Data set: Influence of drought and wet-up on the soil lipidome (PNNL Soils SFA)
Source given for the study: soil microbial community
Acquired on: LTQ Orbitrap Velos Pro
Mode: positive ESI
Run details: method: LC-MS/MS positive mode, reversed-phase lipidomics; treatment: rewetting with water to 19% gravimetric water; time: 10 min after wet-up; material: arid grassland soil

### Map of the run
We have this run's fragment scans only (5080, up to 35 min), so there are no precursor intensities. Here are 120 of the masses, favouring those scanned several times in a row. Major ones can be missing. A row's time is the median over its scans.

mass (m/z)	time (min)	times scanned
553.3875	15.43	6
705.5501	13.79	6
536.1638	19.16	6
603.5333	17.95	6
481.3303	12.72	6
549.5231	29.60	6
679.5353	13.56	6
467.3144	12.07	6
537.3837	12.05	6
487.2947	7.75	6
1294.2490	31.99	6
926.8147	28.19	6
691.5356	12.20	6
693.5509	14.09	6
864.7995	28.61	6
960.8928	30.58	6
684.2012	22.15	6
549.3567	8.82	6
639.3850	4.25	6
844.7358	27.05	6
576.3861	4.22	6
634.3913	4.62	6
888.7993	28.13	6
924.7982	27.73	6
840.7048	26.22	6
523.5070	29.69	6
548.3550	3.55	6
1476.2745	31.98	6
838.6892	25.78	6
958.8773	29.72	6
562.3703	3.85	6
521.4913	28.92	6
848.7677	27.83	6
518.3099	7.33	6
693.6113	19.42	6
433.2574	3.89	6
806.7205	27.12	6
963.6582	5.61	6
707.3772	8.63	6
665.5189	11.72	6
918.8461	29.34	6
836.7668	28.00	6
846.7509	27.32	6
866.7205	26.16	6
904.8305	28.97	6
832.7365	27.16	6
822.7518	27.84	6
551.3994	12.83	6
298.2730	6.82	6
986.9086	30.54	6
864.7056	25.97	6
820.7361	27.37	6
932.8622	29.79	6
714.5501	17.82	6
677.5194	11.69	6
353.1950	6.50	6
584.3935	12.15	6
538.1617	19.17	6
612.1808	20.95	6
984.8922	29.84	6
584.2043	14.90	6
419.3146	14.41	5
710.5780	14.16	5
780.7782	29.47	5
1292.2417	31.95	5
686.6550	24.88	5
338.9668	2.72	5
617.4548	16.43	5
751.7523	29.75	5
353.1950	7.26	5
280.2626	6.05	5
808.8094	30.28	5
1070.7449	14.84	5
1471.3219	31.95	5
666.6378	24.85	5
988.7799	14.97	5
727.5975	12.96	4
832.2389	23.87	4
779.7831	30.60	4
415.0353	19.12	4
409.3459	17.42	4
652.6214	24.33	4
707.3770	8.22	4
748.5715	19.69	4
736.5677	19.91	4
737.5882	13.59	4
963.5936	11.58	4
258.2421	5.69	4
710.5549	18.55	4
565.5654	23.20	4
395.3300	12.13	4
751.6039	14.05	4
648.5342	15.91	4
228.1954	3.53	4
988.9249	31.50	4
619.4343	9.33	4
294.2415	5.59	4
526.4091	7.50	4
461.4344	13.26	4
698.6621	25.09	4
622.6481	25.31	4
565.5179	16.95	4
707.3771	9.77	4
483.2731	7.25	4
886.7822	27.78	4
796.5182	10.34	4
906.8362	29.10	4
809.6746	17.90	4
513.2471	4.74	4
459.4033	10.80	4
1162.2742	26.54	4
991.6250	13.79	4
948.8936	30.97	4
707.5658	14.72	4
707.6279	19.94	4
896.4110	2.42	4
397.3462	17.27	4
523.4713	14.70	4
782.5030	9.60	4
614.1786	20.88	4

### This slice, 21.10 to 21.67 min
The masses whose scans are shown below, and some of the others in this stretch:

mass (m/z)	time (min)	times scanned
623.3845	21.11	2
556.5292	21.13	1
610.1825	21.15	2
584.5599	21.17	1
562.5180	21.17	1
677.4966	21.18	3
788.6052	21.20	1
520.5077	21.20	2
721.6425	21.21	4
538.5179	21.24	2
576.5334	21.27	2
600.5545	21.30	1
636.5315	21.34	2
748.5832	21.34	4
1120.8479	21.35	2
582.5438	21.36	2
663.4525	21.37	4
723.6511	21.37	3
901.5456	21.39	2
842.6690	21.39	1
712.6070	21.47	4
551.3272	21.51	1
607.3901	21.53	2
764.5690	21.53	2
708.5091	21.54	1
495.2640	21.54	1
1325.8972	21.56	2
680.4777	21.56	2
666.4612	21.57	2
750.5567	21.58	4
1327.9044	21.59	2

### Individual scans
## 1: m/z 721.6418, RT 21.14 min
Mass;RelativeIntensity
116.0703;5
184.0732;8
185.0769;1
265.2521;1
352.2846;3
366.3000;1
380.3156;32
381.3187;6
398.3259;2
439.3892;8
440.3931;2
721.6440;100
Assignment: Small ions: 116.0703 C5H10NO2+. Candidate ion formulas, none certain: C44H85N2O5+, score 0.31. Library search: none.

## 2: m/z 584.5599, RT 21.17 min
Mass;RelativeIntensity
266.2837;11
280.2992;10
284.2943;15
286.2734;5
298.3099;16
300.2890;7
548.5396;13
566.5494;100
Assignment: A weak lead: Cer 36:0;O3, C36H73NO4, [M+H]+.
Fragment ions: 266.2837 C18H36N+; 280.2992 C19H38N+; 284.2943 C18H38NO+; 286.2734 C17H36NO2+; 298.3099 C19H40NO+; 300.2890 C18H38NO2+; 548.5396 C36H70NO2+; 566.5494 C36H72NO3+

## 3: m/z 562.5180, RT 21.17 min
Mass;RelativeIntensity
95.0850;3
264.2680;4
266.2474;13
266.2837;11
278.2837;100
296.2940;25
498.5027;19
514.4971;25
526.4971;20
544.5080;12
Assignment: A weak lead: Cer 36:3;O2, C36H67NO3, [M+H]+.
Fragment ions: 266.2474 C17H32NO+; 266.2837 C18H36N+; 278.2837 C19H36N+; 296.2940 C19H38NO+; 498.5027 C35H64N+; 514.4971 C35H64NO+; 526.4971 C36H64NO+; 544.5080 C36H66NO2+

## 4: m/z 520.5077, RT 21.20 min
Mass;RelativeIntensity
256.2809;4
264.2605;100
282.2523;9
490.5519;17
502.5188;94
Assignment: Ion formula C34H66NO2+; adduct and structure open. This scan alone may not settle the call. Some main peaks are unassigned, so the spectrum may be mixed.

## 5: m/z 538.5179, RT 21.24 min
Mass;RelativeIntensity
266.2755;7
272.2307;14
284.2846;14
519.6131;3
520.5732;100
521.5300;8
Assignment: Best ion formula, uncertain: C34H68NO3+. This scan alone may not settle the call.

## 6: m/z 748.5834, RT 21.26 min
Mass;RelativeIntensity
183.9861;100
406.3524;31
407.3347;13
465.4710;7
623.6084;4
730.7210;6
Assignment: Ion formula C41H83NO8P+; adduct and structure open. This scan alone may not settle the call.

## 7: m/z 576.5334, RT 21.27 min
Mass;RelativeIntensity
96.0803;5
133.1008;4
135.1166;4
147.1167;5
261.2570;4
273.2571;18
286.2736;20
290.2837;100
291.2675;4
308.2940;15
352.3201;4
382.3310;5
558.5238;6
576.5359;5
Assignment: Likely the lipid Cer 37:3;O2 (C37H69NO3, [M+H]+).
Fragment ions: 96.0803 C6H10N+; 133.1008 C10H13+; 147.1167 C11H15+; 273.2571 C20H33+; 286.2736 C17H36NO2+; 290.2837 C20H36N+; 308.2940 C20H38NO+; 352.3201 C22H42NO2+; 382.3310 C23H44NO3+; 558.5238 C37H68NO2+; 576.5359 C37H70NO3+ (precursor)

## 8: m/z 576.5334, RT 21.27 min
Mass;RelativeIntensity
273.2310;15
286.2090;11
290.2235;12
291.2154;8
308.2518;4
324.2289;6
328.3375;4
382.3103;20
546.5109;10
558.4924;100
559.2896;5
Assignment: Ion formula C37H70NO3+; adduct and structure open. This scan alone may not settle the call. Some main peaks are unassigned, so the spectrum may be mixed.

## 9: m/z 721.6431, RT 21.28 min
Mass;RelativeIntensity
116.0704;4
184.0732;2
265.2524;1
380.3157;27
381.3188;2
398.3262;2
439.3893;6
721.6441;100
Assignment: Candidate ion formulas, none certain: C44H85N2O5+, score 0.82. If C44H85N2O5+: fragment formulas: 439.3893 C26H51N2O3+, 398.3262 C23H44NO4+, 380.3157 C23H42NO3+, 265.2524 C18H33O+, 116.0704 C5H10NO2+. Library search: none.

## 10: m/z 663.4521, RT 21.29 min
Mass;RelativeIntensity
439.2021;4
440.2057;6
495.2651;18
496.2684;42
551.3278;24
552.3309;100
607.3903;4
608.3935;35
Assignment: Ion formula C42H64O4P+; adduct and structure open.

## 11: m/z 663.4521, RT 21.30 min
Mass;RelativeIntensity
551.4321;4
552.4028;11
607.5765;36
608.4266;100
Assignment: Ion formula C42H64O4P+; adduct and structure open. This scan alone may not settle the call.

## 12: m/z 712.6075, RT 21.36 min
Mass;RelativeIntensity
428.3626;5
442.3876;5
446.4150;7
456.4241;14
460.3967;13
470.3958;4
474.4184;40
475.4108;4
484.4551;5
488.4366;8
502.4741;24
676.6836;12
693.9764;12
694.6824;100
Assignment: Ion formula C42H82NO7+; adduct and structure open. This scan alone may not settle the call.

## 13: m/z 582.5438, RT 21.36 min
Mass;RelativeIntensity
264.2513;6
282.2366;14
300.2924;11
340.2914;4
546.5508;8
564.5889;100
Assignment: Ion formula C36H72NO4+; adduct and structure open. This scan alone may not settle the call. Some main peaks are unassigned, so the spectrum may be mixed.

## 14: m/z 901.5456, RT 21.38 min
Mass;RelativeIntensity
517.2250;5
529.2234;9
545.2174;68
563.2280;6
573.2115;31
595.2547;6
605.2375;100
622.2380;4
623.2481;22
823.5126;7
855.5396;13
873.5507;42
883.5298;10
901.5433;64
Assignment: Best ion formula, uncertain: C55H73N4O7+.
Structure candidates for C55H72N4O7 [M+H]+, most likely first: C=Cc1c(C)c2cc3nc(c4c5[nH]c(cc6nc(cc1[nH]2)C(C=O)=C6CC)c(C)c5C(=O)C4(O)C(=O)OC)C(CCC(=O)OCC=C(C)CCCC(C)CCCC(C)CCCC(C)C)C3C: 0.43; not listed: 0.57
Fragment ions: 545.2174 C33H29N4O4+; 563.2280 C33H31N4O5+; 573.2115 C34H29N4O5+; 595.2547 C34H35N4O6+; 605.2375 C35H33N4O6+; 623.2481 C35H35N4O7+; 823.5126 C53H67N4O4+; 855.5396 C54H71N4O5+; 873.5507 C54H73N4O6+; 901.5433 C55H73N4O7+ (precursor)

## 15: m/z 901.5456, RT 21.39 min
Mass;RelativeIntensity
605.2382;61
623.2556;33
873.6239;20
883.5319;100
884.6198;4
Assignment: Best ion formula, uncertain: C55H73N4O7+. Class: Tetrapyrroles and derivatives.
Structure candidates for C55H72N4O7 [M+H]+, most likely first: C=Cc1c(C)c2cc3nc(c4c5[nH]c(cc6nc(cc1[nH]2)C(C=O)=C6CC)c(C)c5C(=O)C4(O)C(=O)OC)C(CCC(=O)OCC=C(C)CCCC(C)CCCC(C)CCCC(C)C)C3C: 0.18; not listed: 0.82
Fragment ions: 605.2382 C35H33N4O6+; 883.5319 C55H71N4O6+

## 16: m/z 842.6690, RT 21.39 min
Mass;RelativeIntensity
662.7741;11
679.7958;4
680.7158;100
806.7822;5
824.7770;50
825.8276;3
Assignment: Best ion formula, uncertain: C48H92NO10+. This scan alone may not settle the call. Some main peaks are unassigned, so the spectrum may be mixed.

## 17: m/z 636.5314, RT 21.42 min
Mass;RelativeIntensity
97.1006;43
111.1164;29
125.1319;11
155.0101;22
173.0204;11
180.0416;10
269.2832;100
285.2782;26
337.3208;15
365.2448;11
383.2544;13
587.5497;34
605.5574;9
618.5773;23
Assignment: Likely the lipid PE O-30:0 (C35H74NO6P, [M+H]+).
Fragment ions: 97.1006 C7H13+; 111.1164 C8H15+; 125.1319 C9H17+; 155.0101 C3H8O5P+; 173.0204 C3H10O6P+; 180.0416 C5H11NO4P+; 269.2832 C18H37O+; 285.2782 C18H37O2+; 365.2448 C18H38O5P+; 383.2544 C18H40O6P+

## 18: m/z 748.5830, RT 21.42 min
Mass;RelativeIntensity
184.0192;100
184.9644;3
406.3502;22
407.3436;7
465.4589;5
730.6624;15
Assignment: Ion formula C41H83NO8P+; adduct and structure open. This scan alone may not settle the call.

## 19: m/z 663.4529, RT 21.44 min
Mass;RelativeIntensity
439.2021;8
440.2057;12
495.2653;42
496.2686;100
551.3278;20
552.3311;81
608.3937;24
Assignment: Ion formula C42H64O4P+; adduct and structure open.

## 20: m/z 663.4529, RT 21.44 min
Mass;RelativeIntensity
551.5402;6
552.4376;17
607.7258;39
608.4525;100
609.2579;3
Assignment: Ion formula C42H64O4P+; adduct and structure open. This scan alone may not settle the call. Some main peaks are unassigned, so the spectrum may be mixed.

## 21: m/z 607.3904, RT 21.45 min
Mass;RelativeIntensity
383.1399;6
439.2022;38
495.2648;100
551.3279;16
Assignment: Ion C38H56O4P+, likely [M+H]+ of C38H55O4P; structure open. Class: Organic phosphoric acids and derivatives.
Structure candidates for C38H55O4P [M+H]+, most likely first: CC(C)(C)c1ccc(OP(=O)(Oc2ccc(C(C)(C)C)cc2C(C)(C)C)Oc2ccc(C(C)(C)C)cc2C(C)(C)C)cc1 (in silico): 0.16; (2-tert-butylphenyl) bis(2,4-ditert-butylphenyl) phosphate, CC(C)(C)c1ccc(OP(=O)(Oc2ccccc2C(C)(C)C)Oc2ccc(C(C)(C)C)cc2C(C)(C)C)c(C(C)(C)C)c1: 0.04; not listed: 0.80
Fragment ions: 383.1399 C22H24O4P+; 439.2022 C26H32O4P+; 495.2648 C30H40O4P+; 551.3279 C34H48O4P+

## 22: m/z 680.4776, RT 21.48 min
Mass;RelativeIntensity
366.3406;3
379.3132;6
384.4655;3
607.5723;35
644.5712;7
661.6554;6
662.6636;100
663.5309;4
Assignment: Best ion formula, uncertain: C42H67NO4P+. Another ion of the same compound would help confirm this. Some main peaks are unassigned, so the spectrum may be mixed.

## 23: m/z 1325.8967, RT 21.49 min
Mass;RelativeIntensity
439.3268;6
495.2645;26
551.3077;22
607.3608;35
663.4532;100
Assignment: Ion formula C84H127O8P2+; adduct and structure open. Another ion of the same compound would help confirm this. Some main peaks are unassigned, so the spectrum may be mixed.

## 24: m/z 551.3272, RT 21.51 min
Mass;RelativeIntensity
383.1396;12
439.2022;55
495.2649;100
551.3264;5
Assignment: Ion C34H48O4P+, likely [M+H]+ of C34H47O4P; structure open.
Structure candidates for C34H47O4P [M+H]+, most likely first: bis(2,4-ditert-butylphenyl) phenyl phosphate, CC(C)(C)c1ccc(OP(=O)(Oc2ccccc2)Oc2ccc(C(C)(C)C)cc2C(C)(C)C)c(C(C)(C)C)c1: 0.28; CC(C)(C)c1ccc(OP(=O)(Oc2ccc(C(C)(C)C)cc2)Oc2ccc(C(C)(C)C)cc2C(C)(C)C)cc1 (in silico): 0.03; not listed: 0.69
Fragment ions: 383.1396 C22H24O4P+; 439.2022 C26H32O4P+; 495.2649 C30H40O4P+; 551.3264 C34H48O4P+ (precursor)

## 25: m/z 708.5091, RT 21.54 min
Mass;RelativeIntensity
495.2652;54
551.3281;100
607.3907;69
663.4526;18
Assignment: Losses from the precursor: C2H7N to 663.4526. Candidate ion formulas, none certain: C44H71NO4P+, score 0.16. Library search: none.

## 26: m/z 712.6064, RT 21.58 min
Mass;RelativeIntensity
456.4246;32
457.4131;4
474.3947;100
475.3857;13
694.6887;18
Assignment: Ion formula C42H82NO7+; adduct and structure open. This scan alone may not settle the call.

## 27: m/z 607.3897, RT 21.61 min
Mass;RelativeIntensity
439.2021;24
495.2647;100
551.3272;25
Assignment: Ion C38H56O4P+, likely [M+H]+ of C38H55O4P; structure open. Class: Organic phosphoric acids and derivatives.
Structure candidates for C38H55O4P [M+H]+, most likely first: CC(C)(C)c1ccc(OP(=O)(Oc2ccc(C(C)(C)C)cc2C(C)(C)C)Oc2ccc(C(C)(C)C)cc2C(C)(C)C)cc1 (in silico): 0.16; (2-tert-butylphenyl) bis(2,4-ditert-butylphenyl) phosphate, CC(C)(C)c1ccc(OP(=O)(Oc2ccccc2C(C)(C)C)Oc2ccc(C(C)(C)C)cc2C(C)(C)C)c(C(C)(C)C)c1: 0.04; not listed: 0.80
Fragment ions: 439.2021 C26H32O4P+; 495.2647 C30H40O4P+; 551.3272 C34H48O4P+

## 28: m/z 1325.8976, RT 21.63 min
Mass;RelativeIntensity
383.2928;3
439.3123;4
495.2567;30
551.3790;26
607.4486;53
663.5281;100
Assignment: Ion formula C84H127O8P2+; adduct and structure open. Another ion of the same compound would help confirm this. Some main peaks are unassigned, so the spectrum may be mixed.

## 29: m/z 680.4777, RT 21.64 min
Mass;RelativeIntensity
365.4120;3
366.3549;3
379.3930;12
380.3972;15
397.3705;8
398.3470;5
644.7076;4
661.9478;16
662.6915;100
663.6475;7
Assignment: Best ion formula, uncertain: C42H67NO4P+. Another ion of the same compound would help confirm this. Some main peaks are unassigned, so the spectrum may be mixed.

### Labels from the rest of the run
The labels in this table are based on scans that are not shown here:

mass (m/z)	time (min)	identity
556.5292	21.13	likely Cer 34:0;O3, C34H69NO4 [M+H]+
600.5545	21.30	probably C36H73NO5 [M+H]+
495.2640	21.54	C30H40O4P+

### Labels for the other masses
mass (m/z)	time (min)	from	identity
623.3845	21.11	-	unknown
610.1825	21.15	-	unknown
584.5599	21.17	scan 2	tentatively Cer 36:0;O3, C36H73NO4 [M+H]+
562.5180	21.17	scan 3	tentatively Cer 36:3;O2, C36H67NO3 [M+H]+
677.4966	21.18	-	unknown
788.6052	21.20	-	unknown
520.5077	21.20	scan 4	probably C34H66NO2+ (the spectrum may be mixed)
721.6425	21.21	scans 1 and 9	unknown
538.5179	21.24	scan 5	tentatively C34H68NO3+
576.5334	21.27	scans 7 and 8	likely Cer 37:3;O2, C37H69NO3 [M+H]+
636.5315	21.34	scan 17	likely PE O-30:0, C35H74NO6P [M+H]+
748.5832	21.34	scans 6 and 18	probably C41H83NO8P+
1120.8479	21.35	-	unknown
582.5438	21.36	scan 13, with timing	probably [M+H-H2O]+ of the molecule that gives 600.5545 (C36H73NO5)
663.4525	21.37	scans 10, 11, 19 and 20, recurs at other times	probably C42H64O4P+ (perhaps background, or a peak's tail)
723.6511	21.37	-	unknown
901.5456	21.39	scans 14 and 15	tentatively C55H73N4O7+
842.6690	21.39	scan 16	tentatively C48H92NO10+ (the spectrum may be mixed)
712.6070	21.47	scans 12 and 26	probably C42H82NO7+
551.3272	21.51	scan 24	probably C34H47O4P [M+H]+
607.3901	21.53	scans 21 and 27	probably C38H55O4P [M+H]+
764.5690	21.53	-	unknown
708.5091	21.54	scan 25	unknown
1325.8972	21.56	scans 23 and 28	probably C84H127O8P2+ (the spectrum may be mixed)
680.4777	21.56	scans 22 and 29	tentatively C42H67NO4P+ (the spectrum may be mixed)
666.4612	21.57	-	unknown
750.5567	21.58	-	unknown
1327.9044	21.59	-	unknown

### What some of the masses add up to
- At 21.30 min, 2 masses probably come from one molecule, C36H73NO5: 600.5545 [M+H]+ and 582.5438 [M+H-H2O]+.